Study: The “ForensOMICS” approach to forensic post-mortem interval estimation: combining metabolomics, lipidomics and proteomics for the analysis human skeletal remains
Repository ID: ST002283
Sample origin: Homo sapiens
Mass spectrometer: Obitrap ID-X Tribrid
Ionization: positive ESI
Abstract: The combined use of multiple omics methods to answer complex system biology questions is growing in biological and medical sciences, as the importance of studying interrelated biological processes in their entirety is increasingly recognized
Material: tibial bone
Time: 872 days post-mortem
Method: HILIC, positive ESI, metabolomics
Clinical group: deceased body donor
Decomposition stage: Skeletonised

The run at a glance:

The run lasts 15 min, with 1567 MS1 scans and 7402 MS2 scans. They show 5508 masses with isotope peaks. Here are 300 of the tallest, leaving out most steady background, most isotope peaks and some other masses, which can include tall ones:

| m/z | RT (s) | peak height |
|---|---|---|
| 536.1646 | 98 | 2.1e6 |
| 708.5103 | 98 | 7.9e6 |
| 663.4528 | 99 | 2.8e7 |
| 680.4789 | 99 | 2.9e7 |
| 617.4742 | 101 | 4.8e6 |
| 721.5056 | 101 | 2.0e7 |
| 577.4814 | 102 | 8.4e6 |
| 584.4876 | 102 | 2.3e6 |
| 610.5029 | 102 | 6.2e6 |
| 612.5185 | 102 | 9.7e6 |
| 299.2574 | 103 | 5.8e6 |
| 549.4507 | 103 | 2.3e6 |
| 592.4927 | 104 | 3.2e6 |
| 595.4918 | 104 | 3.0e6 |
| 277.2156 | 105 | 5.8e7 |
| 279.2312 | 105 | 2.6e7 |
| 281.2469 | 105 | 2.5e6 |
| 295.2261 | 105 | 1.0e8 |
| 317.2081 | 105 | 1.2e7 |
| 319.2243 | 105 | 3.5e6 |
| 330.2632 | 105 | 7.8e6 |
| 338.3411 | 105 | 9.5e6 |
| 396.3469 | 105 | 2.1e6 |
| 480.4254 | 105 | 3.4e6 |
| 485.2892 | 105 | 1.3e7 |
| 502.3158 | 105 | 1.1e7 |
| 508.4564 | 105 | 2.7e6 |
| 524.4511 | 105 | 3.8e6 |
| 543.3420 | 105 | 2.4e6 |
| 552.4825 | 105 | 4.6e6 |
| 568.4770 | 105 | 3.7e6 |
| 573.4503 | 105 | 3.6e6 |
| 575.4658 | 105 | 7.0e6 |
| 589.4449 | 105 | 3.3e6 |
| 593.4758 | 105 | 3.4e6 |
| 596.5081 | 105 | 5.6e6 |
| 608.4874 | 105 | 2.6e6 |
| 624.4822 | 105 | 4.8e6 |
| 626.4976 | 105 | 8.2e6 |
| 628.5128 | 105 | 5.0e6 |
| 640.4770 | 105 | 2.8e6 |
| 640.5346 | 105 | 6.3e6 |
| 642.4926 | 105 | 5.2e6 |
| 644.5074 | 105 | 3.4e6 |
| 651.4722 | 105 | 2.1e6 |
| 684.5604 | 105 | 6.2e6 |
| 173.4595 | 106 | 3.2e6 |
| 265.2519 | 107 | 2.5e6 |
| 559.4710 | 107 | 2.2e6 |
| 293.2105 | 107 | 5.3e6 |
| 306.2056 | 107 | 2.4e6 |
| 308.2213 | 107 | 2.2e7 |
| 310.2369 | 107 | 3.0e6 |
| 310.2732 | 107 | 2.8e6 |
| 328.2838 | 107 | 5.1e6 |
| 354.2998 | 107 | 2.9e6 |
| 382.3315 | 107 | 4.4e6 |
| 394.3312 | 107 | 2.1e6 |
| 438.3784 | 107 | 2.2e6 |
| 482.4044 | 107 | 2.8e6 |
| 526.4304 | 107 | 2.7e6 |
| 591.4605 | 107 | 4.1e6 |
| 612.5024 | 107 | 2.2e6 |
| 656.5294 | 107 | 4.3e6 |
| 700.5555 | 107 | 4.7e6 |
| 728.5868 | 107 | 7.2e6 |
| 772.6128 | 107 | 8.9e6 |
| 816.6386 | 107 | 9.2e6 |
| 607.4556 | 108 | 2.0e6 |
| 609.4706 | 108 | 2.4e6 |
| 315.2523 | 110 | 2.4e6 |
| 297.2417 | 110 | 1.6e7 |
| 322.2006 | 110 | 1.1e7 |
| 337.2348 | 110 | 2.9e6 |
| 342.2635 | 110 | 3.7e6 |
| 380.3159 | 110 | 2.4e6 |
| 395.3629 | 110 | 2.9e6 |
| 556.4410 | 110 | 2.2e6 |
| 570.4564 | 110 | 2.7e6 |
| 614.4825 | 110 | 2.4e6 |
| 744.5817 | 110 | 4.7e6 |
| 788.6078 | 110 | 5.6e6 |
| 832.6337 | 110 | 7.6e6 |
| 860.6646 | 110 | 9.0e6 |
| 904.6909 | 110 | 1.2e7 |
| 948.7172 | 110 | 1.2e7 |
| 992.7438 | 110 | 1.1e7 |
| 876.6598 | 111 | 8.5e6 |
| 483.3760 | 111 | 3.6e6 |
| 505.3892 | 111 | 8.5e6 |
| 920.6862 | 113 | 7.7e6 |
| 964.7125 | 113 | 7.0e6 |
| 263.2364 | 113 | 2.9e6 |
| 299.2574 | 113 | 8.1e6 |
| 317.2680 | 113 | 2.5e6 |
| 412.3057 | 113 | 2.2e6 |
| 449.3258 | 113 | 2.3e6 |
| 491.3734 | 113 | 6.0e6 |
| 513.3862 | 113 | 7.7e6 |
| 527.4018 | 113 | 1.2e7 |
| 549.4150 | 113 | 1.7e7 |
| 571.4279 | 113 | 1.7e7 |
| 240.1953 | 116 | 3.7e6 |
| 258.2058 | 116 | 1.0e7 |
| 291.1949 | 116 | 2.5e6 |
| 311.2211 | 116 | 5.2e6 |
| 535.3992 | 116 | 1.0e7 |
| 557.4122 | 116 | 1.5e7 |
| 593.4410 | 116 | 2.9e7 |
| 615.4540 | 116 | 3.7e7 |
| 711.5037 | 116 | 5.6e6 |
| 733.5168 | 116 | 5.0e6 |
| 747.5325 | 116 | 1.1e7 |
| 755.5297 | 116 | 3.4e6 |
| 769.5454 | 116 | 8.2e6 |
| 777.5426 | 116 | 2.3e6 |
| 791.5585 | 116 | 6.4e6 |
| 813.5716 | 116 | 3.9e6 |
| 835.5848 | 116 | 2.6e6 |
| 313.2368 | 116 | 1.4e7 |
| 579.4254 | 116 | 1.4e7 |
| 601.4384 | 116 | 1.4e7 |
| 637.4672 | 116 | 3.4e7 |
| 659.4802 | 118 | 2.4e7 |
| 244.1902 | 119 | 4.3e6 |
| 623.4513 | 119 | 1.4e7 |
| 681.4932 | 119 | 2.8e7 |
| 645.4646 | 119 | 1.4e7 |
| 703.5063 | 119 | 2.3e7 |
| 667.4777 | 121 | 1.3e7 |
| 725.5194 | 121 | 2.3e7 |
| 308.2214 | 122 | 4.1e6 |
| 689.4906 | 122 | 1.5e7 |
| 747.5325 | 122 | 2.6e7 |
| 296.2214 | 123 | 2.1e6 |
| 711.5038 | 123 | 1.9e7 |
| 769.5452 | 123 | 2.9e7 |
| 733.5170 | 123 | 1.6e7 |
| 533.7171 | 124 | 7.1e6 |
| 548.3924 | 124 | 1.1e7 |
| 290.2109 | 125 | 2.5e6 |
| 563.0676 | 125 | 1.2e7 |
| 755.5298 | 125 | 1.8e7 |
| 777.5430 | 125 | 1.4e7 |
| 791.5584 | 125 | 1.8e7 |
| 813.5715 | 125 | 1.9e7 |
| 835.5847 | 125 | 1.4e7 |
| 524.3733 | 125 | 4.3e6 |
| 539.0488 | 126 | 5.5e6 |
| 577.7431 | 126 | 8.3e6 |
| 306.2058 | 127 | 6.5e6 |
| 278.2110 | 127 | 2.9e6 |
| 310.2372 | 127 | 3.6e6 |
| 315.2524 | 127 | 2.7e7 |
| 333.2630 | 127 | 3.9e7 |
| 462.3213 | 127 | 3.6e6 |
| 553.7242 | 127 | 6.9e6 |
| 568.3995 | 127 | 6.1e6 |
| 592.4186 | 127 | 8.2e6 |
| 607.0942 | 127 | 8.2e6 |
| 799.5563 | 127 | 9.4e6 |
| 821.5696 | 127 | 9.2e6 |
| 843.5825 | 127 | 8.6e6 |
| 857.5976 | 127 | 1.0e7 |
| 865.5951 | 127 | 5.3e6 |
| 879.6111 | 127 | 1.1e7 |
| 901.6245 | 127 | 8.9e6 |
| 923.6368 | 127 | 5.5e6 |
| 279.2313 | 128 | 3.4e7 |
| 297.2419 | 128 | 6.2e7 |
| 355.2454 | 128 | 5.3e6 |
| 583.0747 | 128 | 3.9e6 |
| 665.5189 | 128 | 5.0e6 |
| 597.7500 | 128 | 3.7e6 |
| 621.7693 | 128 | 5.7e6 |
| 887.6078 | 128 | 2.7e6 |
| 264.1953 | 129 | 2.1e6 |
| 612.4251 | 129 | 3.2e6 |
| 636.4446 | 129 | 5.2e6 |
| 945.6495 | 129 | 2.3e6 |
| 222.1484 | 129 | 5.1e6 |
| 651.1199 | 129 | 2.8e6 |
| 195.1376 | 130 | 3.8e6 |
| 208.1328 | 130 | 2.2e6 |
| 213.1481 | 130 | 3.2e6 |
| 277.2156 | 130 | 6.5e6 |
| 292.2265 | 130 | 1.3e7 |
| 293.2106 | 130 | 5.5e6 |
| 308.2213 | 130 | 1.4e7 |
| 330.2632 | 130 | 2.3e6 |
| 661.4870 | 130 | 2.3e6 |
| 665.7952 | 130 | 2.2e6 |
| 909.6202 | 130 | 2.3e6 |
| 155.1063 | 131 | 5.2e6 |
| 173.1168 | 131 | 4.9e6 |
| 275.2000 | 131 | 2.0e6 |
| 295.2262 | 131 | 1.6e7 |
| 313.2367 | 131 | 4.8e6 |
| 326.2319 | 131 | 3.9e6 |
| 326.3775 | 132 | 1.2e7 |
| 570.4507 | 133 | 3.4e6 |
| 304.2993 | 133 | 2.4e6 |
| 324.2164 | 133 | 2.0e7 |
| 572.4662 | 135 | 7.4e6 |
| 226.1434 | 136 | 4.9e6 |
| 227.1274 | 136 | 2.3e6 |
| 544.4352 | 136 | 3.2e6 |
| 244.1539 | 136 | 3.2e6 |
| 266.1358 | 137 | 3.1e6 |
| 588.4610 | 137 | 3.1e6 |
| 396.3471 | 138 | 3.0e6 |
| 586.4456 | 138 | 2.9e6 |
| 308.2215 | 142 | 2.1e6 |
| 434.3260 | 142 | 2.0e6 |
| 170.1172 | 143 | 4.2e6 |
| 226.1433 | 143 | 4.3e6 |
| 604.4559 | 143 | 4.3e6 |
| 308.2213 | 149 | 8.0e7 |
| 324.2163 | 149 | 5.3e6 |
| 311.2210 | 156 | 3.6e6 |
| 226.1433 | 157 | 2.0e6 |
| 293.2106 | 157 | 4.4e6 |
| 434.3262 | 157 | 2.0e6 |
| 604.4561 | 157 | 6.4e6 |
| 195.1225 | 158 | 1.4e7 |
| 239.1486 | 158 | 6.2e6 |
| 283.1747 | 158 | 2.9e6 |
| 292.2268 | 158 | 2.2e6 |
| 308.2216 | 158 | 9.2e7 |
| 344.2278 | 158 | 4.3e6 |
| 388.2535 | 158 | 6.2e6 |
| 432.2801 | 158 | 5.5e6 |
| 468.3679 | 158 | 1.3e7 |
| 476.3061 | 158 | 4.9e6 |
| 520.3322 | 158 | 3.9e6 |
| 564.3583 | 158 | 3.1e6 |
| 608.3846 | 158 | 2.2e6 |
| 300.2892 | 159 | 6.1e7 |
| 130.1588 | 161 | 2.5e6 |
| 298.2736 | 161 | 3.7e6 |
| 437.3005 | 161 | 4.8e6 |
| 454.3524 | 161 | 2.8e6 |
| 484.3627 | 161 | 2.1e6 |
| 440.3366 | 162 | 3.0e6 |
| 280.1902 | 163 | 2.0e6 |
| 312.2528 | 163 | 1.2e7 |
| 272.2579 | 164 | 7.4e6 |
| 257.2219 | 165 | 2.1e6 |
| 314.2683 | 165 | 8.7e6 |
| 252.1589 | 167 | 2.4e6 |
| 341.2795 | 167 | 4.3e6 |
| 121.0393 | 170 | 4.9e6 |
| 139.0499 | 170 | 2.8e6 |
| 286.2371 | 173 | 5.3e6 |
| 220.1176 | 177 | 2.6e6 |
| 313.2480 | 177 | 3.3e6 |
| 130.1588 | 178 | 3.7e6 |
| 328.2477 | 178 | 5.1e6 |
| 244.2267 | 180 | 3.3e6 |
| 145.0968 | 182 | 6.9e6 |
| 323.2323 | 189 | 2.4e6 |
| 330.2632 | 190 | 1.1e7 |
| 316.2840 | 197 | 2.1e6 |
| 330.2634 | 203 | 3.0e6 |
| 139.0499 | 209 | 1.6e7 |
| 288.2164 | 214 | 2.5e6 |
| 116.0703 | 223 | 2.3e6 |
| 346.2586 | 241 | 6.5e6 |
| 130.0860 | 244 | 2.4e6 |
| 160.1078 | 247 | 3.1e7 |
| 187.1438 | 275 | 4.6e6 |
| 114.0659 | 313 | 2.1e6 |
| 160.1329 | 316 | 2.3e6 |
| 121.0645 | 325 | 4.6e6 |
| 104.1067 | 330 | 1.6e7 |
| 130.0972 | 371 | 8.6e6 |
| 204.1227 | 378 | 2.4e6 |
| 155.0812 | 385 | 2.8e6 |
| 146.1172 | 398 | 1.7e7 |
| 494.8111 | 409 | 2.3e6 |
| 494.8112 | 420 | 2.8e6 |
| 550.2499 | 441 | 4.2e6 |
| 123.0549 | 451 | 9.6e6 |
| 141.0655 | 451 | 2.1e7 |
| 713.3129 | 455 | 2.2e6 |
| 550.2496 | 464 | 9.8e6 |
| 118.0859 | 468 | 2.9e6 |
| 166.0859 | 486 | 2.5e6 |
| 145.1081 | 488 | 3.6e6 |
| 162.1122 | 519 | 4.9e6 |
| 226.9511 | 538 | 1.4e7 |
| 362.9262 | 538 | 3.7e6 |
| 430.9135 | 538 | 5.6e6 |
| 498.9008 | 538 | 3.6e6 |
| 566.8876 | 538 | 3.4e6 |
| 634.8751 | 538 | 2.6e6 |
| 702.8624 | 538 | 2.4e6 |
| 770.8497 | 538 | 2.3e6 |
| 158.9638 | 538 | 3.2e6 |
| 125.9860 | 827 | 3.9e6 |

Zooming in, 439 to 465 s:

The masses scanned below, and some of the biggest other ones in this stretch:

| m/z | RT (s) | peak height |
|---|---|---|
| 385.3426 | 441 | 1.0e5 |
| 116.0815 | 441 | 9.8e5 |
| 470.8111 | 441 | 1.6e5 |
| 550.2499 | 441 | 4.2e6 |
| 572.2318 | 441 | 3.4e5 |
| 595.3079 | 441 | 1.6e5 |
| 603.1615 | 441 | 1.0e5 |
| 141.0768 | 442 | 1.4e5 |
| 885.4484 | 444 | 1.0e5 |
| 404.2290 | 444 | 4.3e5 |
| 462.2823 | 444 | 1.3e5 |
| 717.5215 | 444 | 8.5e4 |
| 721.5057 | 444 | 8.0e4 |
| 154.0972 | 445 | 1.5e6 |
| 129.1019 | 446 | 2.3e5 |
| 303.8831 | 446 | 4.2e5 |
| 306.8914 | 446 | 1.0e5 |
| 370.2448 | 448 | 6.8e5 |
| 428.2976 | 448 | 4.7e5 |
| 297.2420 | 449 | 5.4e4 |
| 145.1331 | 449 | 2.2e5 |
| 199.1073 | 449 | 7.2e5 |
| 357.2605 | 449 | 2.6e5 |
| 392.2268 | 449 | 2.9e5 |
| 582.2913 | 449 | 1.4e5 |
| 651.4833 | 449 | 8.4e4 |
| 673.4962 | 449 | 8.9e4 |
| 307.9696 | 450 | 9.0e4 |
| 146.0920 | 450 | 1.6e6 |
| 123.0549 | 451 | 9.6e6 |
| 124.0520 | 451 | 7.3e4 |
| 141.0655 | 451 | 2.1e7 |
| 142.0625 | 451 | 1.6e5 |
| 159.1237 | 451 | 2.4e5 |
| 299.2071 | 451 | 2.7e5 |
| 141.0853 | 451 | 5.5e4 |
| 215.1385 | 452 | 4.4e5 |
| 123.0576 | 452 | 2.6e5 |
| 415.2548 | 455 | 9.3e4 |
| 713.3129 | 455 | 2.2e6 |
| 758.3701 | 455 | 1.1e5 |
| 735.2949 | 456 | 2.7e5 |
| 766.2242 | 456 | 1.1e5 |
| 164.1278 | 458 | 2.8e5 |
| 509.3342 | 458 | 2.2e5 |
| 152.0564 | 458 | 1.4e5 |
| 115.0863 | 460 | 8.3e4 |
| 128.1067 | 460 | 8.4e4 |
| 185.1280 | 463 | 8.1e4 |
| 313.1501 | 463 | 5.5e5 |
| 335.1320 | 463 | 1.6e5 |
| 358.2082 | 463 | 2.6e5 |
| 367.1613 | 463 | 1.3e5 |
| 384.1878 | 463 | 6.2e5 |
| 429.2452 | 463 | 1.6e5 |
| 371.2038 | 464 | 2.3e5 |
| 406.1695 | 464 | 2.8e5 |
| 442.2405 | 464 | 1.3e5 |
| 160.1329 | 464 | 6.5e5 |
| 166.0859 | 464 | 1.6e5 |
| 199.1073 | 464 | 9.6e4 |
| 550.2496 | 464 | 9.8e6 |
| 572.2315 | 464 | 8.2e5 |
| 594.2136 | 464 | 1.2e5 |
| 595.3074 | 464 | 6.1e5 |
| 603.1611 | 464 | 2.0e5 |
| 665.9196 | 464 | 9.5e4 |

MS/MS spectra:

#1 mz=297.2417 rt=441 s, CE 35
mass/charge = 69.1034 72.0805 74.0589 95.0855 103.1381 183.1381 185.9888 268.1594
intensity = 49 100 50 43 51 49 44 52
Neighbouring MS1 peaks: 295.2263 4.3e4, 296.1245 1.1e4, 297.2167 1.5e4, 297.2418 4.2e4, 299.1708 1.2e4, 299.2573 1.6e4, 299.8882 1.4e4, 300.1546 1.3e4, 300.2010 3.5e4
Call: Tentative composition C18H33O3+. Some main peaks are unassigned, so the spectrum may be mixed.

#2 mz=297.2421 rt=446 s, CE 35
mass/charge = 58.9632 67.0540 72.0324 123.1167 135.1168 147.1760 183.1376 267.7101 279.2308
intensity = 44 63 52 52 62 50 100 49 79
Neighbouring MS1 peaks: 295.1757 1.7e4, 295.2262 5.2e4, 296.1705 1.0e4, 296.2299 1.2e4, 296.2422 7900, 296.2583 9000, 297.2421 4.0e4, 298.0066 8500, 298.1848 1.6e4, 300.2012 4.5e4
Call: Composition C18H33O3+; not identified further. (p = 0.99).
Assigned peaks: m/z 67.0540 C5H7+; m/z 123.1167 C9H15+; m/z 135.1168 C10H15+; m/z 183.1376 C11H19O2+; m/z 279.2308 C18H31O2+ (H2O lost)

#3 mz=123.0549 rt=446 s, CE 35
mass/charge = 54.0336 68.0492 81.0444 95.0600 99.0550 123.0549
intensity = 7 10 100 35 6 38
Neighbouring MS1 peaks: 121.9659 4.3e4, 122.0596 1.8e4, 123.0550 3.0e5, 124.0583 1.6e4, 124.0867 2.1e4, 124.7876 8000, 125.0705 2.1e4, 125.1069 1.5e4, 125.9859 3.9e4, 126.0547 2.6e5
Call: Composition C6H7N2O+; not identified further. (p = 1.00).
Assigned peaks: m/z 54.0336 C3H4N+ (C3H3NO lost); m/z 68.0492 C4H6N+ (C2HNO lost); m/z 81.0444 C4H5N2+ (C2H2O lost); m/z 95.0600 C5H7N2+ (CO lost); m/z 123.0549 precursor

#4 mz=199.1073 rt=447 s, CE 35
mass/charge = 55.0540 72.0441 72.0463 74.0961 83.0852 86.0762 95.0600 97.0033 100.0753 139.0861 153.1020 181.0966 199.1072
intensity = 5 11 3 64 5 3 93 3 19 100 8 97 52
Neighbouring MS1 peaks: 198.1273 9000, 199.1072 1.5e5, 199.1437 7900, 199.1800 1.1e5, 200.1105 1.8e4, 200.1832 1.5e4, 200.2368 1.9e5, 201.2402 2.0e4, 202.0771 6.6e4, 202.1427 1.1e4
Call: Composition C9H15N2O3+; not identified further. (p = 0.99).
Assigned peaks: m/z 55.0540 C4H7+; m/z 72.0441 C3H6NO+; m/z 74.0961 C4H12N+; m/z 83.0852 C6H11+; m/z 95.0600 C5H7N2+; m/z 100.0753 C5H10NO+ (C4H5NO2 lost); m/z 139.0861 C7H11N2O+ (C2H4O2 lost); m/z 153.1020 C8H13N2O+ (CH2O2 lost); m/z 181.0966 C9H13N2O2+ (H2O lost); m/z 199.1072 precursor

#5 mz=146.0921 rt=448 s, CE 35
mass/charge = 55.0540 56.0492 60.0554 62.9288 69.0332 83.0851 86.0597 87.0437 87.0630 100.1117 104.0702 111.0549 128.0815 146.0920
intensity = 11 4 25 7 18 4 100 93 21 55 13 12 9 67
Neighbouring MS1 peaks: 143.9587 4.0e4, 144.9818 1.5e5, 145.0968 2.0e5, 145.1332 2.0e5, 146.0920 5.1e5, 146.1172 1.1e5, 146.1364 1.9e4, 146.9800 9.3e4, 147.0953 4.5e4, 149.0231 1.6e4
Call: C5H12N3O2+; most likely C5H11N3O2 as [M+H]+. No structure assigned. (p = 0.98).
Assigned peaks: m/z 55.0540 C4H7+ (CH5N3O2 lost); m/z 69.0332 C4H5O+ (CH7N3O lost); m/z 86.0597 C4H8NO+ (CH4N2O lost); m/z 87.0437 C4H7O2+ (CH5N3 lost); m/z 104.0702 C4H10NO2+ (CH2N2 lost); m/z 111.0549 C5H7N2O+ (H2O + NH3 lost); m/z 128.0815 C5H10N3O+ (H2O lost); m/z 146.0920 precursor

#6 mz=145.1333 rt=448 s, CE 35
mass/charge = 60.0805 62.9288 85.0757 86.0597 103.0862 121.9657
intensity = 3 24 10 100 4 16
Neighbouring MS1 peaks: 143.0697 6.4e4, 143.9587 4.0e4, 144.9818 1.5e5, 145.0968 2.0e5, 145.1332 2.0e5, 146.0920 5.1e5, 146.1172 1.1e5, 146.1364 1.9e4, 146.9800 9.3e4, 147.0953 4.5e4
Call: C7H17N2O+; most likely C7H16N2O as [M+H]+. No structure assigned. (p = 0.94).
Assigned peaks: m/z 85.0757 C4H9N2+ (C3H8O lost); m/z 86.0597 C4H8NO+ (C3H9N lost); m/z 103.0862 C4H11N2O+ (C3H6 lost)

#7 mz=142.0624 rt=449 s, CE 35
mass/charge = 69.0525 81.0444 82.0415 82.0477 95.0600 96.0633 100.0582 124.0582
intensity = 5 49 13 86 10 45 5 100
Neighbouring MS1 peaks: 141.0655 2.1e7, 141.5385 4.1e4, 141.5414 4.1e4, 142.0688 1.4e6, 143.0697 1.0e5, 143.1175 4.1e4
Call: No annotation. The spectrum may be mixed.

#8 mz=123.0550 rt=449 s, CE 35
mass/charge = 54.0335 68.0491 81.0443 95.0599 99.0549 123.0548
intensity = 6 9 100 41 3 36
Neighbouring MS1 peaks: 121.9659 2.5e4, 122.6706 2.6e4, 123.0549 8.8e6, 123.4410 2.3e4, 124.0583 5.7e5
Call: Composition C6H7N2O+; not identified further. (p = 1.00).
Assigned peaks: m/z 54.0335 C3H4N+ (C3H3NO lost); m/z 68.0491 C4H6N+ (C2HNO lost); m/z 81.0443 C4H5N2+ (C2H2O lost); m/z 95.0599 C5H7N2+ (CO lost); m/z 123.0548 precursor

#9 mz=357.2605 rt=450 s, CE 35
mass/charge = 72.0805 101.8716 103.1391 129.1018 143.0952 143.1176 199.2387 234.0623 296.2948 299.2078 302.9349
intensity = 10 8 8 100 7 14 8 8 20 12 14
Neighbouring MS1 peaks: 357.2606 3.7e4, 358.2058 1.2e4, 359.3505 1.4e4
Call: Unknown.

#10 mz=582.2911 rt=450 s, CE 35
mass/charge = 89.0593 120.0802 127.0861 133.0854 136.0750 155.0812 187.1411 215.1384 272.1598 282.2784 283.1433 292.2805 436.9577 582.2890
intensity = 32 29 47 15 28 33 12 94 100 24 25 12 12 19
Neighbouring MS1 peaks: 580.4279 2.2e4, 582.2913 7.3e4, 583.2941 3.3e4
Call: C30H40N5O7+; most likely C30H39N5O7 as [M+H]+. No structure assigned. (p = 0.97).
Assigned peaks: m/z 120.0802 C8H10N+; m/z 127.0861 C6H11N2O+; m/z 136.0750 C8H10NO+; m/z 155.0812 C7H11N2O2+; m/z 215.1384 C10H19N2O3+; m/z 272.1598 C12H22N3O4+; m/z 283.1433 C17H19N2O2+; m/z 582.2890 precursor

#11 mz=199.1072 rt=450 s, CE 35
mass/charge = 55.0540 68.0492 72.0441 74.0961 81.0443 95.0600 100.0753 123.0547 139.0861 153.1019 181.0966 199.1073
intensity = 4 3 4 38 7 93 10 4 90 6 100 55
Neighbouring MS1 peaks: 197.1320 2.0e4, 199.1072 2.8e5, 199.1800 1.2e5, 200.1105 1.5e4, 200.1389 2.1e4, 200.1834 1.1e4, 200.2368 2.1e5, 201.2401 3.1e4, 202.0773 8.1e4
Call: Composition C9H15N2O3+; not identified further. (p = 0.99).
Assigned peaks: m/z 55.0540 C4H7+; m/z 74.0961 C4H12N+; m/z 81.0443 C4H5N2+; m/z 95.0600 C5H7N2+; m/z 100.0753 C5H10NO+ (C4H5NO2 lost); m/z 139.0861 C7H11N2O+ (C2H4O2 lost); m/z 153.1019 C8H13N2O+ (CH2O2 lost); m/z 181.0966 C9H13N2O2+ (H2O lost); m/z 199.1073 precursor

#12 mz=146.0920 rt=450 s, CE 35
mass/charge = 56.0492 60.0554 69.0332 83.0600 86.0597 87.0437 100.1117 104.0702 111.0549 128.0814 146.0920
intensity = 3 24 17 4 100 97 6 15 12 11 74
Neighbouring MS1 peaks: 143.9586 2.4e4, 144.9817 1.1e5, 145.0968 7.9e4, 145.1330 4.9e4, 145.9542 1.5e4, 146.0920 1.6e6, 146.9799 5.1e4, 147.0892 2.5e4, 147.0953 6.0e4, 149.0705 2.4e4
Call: C5H11N3O2, seen as [M+H]+. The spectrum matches 4-guanidinobutanoic acid, NC(N)=NCCCC(=O)O (MSI level 2).
Assigned peaks: m/z 69.0332 C4H5O+ (CH7N3O lost); m/z 83.0600 C4H7N2+ (CH5NO2 lost); m/z 86.0597 C4H8NO+ (CH4N2O lost); m/z 87.0437 C4H7O2+ (*CCCC(=O)O); m/z 104.0702 C4H10NO2+ (CH2N2 lost); m/z 111.0549 C5H7N2O+ (H2O + NH3 lost); m/z 128.0814 C5H10N3O+ (H2O lost); m/z 146.0920 precursor

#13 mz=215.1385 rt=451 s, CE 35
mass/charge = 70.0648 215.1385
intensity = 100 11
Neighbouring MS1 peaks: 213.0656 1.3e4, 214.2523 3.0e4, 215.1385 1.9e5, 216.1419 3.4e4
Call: Composition C10H19N2O3+; not identified further. (p = 1.00).
Assigned peaks: m/z 70.0648 C4H8N+; m/z 215.1385 precursor

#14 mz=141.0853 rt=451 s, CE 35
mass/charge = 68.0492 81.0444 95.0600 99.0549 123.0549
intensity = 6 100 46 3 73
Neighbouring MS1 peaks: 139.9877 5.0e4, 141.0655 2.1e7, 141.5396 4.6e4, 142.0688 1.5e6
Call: Tentative composition C6H10N3O+. The selected precursor is its M+1 isotope peak. (p = 0.58) The spectrum may be mixed.

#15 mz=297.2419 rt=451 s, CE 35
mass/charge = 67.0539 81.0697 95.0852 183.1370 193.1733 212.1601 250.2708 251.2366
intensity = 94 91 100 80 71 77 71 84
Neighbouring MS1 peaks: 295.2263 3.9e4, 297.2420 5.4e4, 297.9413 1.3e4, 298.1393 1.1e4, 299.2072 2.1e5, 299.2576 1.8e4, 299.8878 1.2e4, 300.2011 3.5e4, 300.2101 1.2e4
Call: Composition C18H33O3+; not identified further. (p = 0.96).
Assigned peaks: m/z 67.0539 C5H7+; m/z 81.0697 C6H9+; m/z 95.0852 C7H11+; m/z 183.1370 C11H19O2+; m/z 251.2366 C17H31O+ (CH2O2 lost)

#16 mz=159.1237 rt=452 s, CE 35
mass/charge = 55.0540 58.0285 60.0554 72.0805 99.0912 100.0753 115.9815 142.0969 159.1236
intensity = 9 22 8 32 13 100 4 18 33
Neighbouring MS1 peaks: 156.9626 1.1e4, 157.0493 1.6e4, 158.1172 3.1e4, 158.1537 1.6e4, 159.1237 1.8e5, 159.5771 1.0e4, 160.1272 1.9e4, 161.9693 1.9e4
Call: C6H15N4O+; most likely C6H14N4O as [M+H]+. No structure assigned. (p = 0.99). Likely class: Carboxylic acids and derivatives.
Assigned peaks: m/z 55.0540 C4H7+; m/z 58.0285 C2H4NO+; m/z 72.0805 C4H10N+ (C2H5N3O lost); m/z 99.0912 C5H11N2+ (CH4N2O lost); m/z 100.0753 C5H10NO+ (CH5N3 lost); m/z 142.0969 C6H12N3O+ (NH3 lost); m/z 159.1236 precursor
Possible structures for C6H14N4O [M+H]+ (probability): N-[4-(diaminomethylideneamino)butyl]formamide, N=C(N)NCCCCNC=O (in silico), p=0.16; N=COCCCCNC(=N)N (in silico), p=0.03; other, p=0.81

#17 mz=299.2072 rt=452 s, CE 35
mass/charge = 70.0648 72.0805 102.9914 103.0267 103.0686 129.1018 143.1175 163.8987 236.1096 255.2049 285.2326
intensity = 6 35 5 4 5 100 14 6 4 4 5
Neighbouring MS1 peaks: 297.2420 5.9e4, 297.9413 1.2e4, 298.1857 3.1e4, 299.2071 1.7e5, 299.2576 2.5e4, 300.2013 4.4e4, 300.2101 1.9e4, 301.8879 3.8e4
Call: Tentative composition C14H27N4O3+. (p = 0.83).
Assigned peaks: m/z 70.0648 C4H8N+; m/z 72.0805 C4H10N+; m/z 129.1018 C6H13N2O+; m/z 143.1175 C7H15N2O+

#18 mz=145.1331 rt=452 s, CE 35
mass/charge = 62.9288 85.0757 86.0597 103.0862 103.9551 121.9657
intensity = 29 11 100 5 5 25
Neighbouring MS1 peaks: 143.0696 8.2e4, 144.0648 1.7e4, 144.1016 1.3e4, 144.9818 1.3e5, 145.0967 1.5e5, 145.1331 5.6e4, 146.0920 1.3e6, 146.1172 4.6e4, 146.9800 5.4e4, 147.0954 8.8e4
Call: C7H17N2O+; most likely C7H16N2O as [M+H]+. No structure assigned. (p = 0.94).
Assigned peaks: m/z 85.0757 C4H9N2+ (C3H8O lost); m/z 86.0597 C4H8NO+ (C3H9N lost); m/z 103.0862 C4H11N2O+ (C3H6 lost)

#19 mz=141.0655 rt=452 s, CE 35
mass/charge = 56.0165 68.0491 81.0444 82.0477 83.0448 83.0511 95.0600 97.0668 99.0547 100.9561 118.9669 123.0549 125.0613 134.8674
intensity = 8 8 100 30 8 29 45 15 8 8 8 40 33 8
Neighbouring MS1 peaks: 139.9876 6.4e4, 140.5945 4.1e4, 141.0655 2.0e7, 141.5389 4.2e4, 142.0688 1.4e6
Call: [M+H]+ of C6H8N2O2, probably imidazole propionate, O=C(O)CCc1c[nH]cn1. Another ion of the same compound would help confirm this. (p = 0.71).
Assigned peaks: m/z 68.0491 C4H6N+ (C2H3NO2 lost); m/z 81.0444 C4H5N2+ (*Cc1c[nH]cn1); m/z 95.0600 C5H7N2+ (CH2O2 lost); m/z 99.0547 C4H7N2O+ (C2H2O lost); m/z 123.0549 C6H7N2O+ (H2O lost)

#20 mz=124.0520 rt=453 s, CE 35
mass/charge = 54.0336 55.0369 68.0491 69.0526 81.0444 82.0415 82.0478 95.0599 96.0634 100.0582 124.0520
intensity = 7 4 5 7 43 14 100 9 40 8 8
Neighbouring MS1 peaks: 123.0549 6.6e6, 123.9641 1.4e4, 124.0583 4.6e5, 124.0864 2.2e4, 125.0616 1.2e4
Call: Not annotated. The spectrum may be mixed.

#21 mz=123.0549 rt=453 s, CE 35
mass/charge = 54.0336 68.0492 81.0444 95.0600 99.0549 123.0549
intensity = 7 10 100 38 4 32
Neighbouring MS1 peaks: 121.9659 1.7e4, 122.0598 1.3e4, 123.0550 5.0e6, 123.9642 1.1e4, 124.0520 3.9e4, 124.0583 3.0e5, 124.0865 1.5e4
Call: Comes out with scan 19, and the two masses fit one molecule, C6H8N2O2, as [M+H]+ there and [M+H-H2O]+ here. The ion is then C6H7N2O+.
Assigned peaks: m/z 54.0336 C3H4N+ (C3H3NO lost); m/z 68.0492 C4H6N+ (C2HNO lost); m/z 81.0444 C4H5N2+ (C2H2O lost); m/z 95.0600 C5H7N2+ (CO lost); m/z 123.0549 precursor

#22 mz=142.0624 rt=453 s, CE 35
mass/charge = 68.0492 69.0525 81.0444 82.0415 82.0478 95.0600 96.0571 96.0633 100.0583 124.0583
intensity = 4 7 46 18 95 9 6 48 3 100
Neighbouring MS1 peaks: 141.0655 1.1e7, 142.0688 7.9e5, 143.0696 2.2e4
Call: No annotation. The spectrum may be mixed.

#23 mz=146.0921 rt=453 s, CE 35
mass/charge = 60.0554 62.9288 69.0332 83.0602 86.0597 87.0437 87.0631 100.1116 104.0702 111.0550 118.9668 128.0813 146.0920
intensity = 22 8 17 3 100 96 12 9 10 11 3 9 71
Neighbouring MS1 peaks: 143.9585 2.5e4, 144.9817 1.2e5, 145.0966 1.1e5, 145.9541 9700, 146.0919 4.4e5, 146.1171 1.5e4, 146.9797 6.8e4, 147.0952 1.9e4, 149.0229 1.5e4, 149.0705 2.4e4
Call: C5H12N3O2+; most likely C5H11N3O2 as [M+H]+. No structure assigned. (p = 0.99).
Assigned peaks: m/z 69.0332 C4H5O+ (CH7N3O lost); m/z 86.0597 C4H8NO+ (CH4N2O lost); m/z 87.0437 C4H7O2+ (CH5N3 lost); m/z 104.0702 C4H10NO2+ (CH2N2 lost); m/z 111.0550 C5H7N2O+ (H2O + NH3 lost); m/z 128.0813 C5H10N3O+ (H2O lost); m/z 146.0920 precursor
Possible structures for C5H11N3O2 [M+H]+ (probability): 4-guanidinobutanoic acid, NC(N)=NCCCC(=O)O, p=0.40; 4-(hydrazinylmethylideneamino)butanoic acid, NN=CNCCCC(=O)O, p=0.09; other, p=0.51

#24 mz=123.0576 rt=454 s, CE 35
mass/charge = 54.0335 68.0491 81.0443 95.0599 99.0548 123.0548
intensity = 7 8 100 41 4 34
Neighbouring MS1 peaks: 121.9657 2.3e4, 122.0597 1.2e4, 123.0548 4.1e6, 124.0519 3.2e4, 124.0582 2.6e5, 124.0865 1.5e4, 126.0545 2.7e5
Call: C6H7N2O+; most likely C6H6N2O as [M+H]+. No structure assigned. (p = 0.86).
Assigned peaks: m/z 54.0335 C3H4N+ (C3H3NO lost); m/z 68.0491 C4H6N+ (C2HNO lost); m/z 81.0443 C4H5N2+ (C2H2O lost); m/z 95.0599 C5H7N2+ (CO lost); m/z 123.0548 precursor
Possible structures for C6H6N2O [M+H]+ (probability): 2-Acetylpyrazine, CC(=O)c1cnccn1, p=0.14; other, p=0.86

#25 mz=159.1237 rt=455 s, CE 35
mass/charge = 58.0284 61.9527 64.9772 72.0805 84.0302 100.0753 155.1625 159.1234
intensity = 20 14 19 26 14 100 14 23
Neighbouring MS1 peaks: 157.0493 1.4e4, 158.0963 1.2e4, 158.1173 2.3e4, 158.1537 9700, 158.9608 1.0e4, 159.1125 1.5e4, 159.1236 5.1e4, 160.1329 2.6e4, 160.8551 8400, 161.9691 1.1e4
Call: Tentative composition C6H15N4O+. (p = 0.74).
Assigned peaks: m/z 58.0284 C2H4NO+; m/z 72.0805 C4H10N+ (C2H5N3O lost); m/z 100.0753 C5H10NO+ (CH5N3 lost); m/z 159.1234 precursor
Possible structures for C6H14N4O [M+H]+ (probability): 2-[(4S)-4-amino-5-oxopentyl]guanidine, N=C(N)NCCCC(N)C=O, p=0.06; CCCC(NC=O)NC(=N)N (in silico), p=0.05; 4-(diaminomethylideneamino)-N-methylbutanamide, CNC(=O)CCCN=C(N)N, p=0.04; other, p=0.85

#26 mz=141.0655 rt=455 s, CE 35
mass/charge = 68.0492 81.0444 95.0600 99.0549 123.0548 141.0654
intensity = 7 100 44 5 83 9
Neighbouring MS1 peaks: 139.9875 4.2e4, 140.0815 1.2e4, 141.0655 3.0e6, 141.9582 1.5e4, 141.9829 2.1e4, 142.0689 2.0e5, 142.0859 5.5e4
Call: Tentatively imidazole propionate, O=C(O)CCc1c[nH]cn1 (C6H8N2O2, [M+H]+). (p = 0.53). Likely class: Azoles.
Assigned peaks: m/z 68.0492 C4H6N+ (C2H3NO2 lost); m/z 81.0444 C4H5N2+ (C2H4O2 lost); m/z 95.0600 C5H7N2+ (CH2O2 lost); m/z 99.0549 C4H7N2O+ (C2H2O lost); m/z 123.0548 C6H7N2O+ (H2O lost); m/z 141.0654 precursor
Possible structures for C6H8N2O2 [M+H]+ (probability): imidazole propionate, O=C(O)CCc1c[nH]cn1, p=0.53; 2-(1,2-dihydropyrazin-2-yl)acetic acid, O=C(O)CC1C=NC=CN1, p=0.05; other, p=0.42

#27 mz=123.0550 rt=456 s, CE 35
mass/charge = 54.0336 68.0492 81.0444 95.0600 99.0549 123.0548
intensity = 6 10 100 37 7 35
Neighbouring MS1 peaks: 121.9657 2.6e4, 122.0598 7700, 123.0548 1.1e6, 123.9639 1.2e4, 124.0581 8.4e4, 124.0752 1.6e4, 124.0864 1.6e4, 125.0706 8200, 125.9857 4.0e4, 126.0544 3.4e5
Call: Comes out with scan 19, and together they fit one molecule, C6H8N2O2, as [M+H]+ there and [M+H-H2O]+ here. So this ion is probably C6H7N2O+.
Assigned peaks: m/z 54.0336 C3H4N+ (C3H3NO lost); m/z 68.0492 C4H6N+ (C2HNO lost); m/z 81.0444 C4H5N2+ (C2H2O lost); m/z 95.0600 C5H7N2+ (CO lost); m/z 123.0548 precursor

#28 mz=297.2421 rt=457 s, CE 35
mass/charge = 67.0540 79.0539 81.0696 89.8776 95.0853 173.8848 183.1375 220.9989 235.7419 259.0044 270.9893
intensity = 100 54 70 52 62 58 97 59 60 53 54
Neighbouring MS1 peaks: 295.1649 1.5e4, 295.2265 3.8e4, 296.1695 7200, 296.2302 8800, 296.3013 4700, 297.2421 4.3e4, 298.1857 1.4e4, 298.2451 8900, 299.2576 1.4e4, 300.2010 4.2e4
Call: Composition C18H33O3+; not identified further. (p = 0.90).
Assigned peaks: m/z 67.0540 C5H7+; m/z 79.0539 C6H7+; m/z 81.0696 C6H9+; m/z 95.0853 C7H11+; m/z 183.1375 C11H19O2+

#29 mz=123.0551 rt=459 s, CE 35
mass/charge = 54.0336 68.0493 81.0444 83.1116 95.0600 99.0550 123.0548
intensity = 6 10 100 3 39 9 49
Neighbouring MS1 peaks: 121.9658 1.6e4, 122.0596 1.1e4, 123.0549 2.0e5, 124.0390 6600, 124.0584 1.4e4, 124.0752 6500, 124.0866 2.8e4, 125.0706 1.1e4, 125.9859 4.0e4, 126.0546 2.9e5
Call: Appears at about the same time as scan 19, and the two masses fit one molecule, C6H8N2O2, as [M+H]+ there and [M+H-H2O]+ here. The ion is then C6H7N2O+.
Assigned peaks: m/z 54.0336 C3H4N+ (C3H3NO lost); m/z 68.0493 C4H6N+ (C2HNO lost); m/z 81.0444 C4H5N2+ (C2H2O lost); m/z 95.0600 C5H7N2+ (CO lost); m/z 123.0548 precursor

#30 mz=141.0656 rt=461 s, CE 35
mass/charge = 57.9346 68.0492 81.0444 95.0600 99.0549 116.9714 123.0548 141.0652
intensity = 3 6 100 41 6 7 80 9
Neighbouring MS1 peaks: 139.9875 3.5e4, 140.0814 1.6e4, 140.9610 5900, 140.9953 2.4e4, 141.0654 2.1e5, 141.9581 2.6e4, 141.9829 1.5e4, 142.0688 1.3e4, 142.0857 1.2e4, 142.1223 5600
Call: Tentatively imidazole propionate, O=C(O)CCc1c[nH]cn1 (C6H8N2O2, [M+H]+). (p = 0.53).
Assigned peaks: m/z 68.0492 C4H6N+ (C2H3NO2 lost); m/z 81.0444 C4H5N2+ (C2H4O2 lost); m/z 95.0600 C5H7N2+ (CH2O2 lost); m/z 99.0549 C4H7N2O+ (C2H2O lost); m/z 123.0548 C6H7N2O+ (H2O lost); m/z 141.0652 precursor
Possible structures for C6H8N2O2 [M+H]+ (probability): imidazole propionate, O=C(O)CCc1c[nH]cn1, p=0.53; 2-(1,2-dihydropyrazin-2-yl)acetic acid, O=C(O)CC1C=NC=CN1, p=0.05; other, p=0.42

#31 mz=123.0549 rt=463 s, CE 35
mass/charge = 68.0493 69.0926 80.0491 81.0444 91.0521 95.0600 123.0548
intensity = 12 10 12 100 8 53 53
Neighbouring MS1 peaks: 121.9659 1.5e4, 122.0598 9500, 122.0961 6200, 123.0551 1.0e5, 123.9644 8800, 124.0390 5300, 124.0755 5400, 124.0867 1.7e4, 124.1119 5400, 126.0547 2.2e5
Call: Comes out with scan 19, and the two masses fit one molecule, C6H8N2O2, as [M+H]+ there and [M+H-H2O]+ here. [M+H-H2O]+ of C6H8N2O2, probably imidazole propionate, O=C(O)CCc1c[nH]cn1. (p = 0.80).
Assigned peaks: m/z 68.0493 C4H6N+ (C2HNO lost); m/z 80.0491 C5H6N+ (HNCO lost); m/z 81.0444 C4H5N2+ (C2H2O lost); m/z 95.0600 C5H7N2+ (CO lost); m/z 123.0548 precursor
Possible structures for C6H8N2O2 [M+H-H2O]+ (probability): imidazole propionate, O=C(O)CCc1c[nH]cn1, p=0.80; other, p=0.20

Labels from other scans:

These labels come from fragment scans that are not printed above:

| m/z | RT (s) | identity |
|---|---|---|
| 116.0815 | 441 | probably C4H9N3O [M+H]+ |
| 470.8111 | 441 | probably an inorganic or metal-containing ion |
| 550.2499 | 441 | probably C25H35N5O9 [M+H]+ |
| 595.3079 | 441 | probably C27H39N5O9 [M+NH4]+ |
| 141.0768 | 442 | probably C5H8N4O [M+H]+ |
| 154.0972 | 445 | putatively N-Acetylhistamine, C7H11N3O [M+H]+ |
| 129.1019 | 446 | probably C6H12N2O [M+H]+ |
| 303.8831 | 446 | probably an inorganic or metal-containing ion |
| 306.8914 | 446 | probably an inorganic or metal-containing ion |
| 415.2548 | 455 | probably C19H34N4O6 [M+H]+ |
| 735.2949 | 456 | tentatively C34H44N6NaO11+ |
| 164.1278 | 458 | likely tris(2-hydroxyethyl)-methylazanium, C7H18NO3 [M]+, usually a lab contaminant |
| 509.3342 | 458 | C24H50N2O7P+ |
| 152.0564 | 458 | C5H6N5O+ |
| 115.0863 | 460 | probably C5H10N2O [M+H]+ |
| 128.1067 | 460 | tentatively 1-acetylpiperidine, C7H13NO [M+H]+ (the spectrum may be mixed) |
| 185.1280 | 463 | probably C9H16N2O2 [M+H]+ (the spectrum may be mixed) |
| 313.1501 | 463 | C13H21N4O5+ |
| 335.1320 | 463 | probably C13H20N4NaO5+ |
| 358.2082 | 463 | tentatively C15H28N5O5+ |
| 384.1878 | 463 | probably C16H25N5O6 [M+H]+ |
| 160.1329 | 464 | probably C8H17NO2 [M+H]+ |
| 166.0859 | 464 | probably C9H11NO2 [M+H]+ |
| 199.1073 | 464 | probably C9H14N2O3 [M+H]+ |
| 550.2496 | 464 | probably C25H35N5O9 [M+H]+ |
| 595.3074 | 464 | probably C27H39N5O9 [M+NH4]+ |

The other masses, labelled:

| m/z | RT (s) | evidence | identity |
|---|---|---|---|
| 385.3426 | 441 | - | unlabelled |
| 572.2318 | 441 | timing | probably [M+Na]+ of the molecule that gives 550.2499 (C25H35N5O9) |
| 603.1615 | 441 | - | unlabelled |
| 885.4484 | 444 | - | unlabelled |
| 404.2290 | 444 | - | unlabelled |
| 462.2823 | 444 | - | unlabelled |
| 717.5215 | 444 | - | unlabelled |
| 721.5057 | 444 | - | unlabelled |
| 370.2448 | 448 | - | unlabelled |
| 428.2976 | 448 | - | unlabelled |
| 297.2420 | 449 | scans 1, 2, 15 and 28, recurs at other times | tentatively C18H33O3+ (the spectrum may be mixed) (perhaps background, or a peak's tail) |
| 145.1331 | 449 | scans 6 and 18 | probably C7H16N2O [M+H]+ |
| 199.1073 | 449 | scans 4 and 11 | C9H15N2O3+ |
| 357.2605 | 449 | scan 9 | unlabelled |
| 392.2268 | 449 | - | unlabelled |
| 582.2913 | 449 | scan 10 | probably C30H39N5O7 [M+H]+ |
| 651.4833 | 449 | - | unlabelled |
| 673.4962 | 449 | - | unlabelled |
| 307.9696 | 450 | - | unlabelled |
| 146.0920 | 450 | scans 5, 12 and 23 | putatively 4-guanidinobutanoic acid, C5H11N3O2 [M+H]+ |
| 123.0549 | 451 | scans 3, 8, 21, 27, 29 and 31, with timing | probably [M+H-H2O]+ of the molecule that gives 141.0655 (likely imidazole propionate) |
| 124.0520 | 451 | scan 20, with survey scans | probably an isotope peak of 123.0549 |
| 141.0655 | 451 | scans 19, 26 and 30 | likely imidazole propionate, C6H8N2O2 [M+H]+ |
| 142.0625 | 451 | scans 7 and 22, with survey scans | probably an isotope peak of 141.0655 |
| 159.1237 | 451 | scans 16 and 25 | probably C6H14N4O [M+H]+ |
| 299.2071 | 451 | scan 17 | tentatively C14H27N4O3+ |
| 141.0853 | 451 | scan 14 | perhaps an isotope peak of C6H10N3O+ |
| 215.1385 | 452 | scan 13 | C10H19N2O3+ |
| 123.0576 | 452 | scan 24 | probably C6H6N2O [M+H]+ |
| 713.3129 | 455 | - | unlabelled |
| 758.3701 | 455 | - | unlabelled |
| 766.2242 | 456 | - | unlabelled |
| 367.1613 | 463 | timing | probably [M+H-NH3]+ of the molecule that gives 384.1878 (C16H25N5O6) |
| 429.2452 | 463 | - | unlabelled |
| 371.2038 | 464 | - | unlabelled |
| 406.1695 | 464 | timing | probably [M+Na]+ of the molecule that gives 384.1878 (C16H25N5O6) |
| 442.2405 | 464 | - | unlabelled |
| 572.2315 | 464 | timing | probably [M+Na]+ of the molecule that gives 550.2496 (C25H35N5O9) |
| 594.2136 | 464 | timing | probably [M+2Na-H]+ of the molecule that gives 550.2496 (C25H35N5O9) |
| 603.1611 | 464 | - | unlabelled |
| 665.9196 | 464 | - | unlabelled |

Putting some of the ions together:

- At 441 s, 2 masses probably come from one molecule, C25H35N5O9: 550.2499 [M+H]+ and 572.2318 [M+Na]+.
- At 451 s, 2 masses probably come from one molecule, likely imidazole propionate (C6H8N2O2): 141.0655 [M+H]+ and 123.0549 [M+H-H2O]+.
- At 463 s, 3 masses probably come from one molecule, C16H25N5O6: 384.1878 [M+H]+, 406.1695 [M+Na]+ and 367.1613 [M+H-NH3]+.
- At 464 s, 3 masses probably come from one molecule, C25H35N5O9: 550.2496 [M+H]+, 572.2315 [M+Na]+ and 594.2136 [M+2Na-H]+.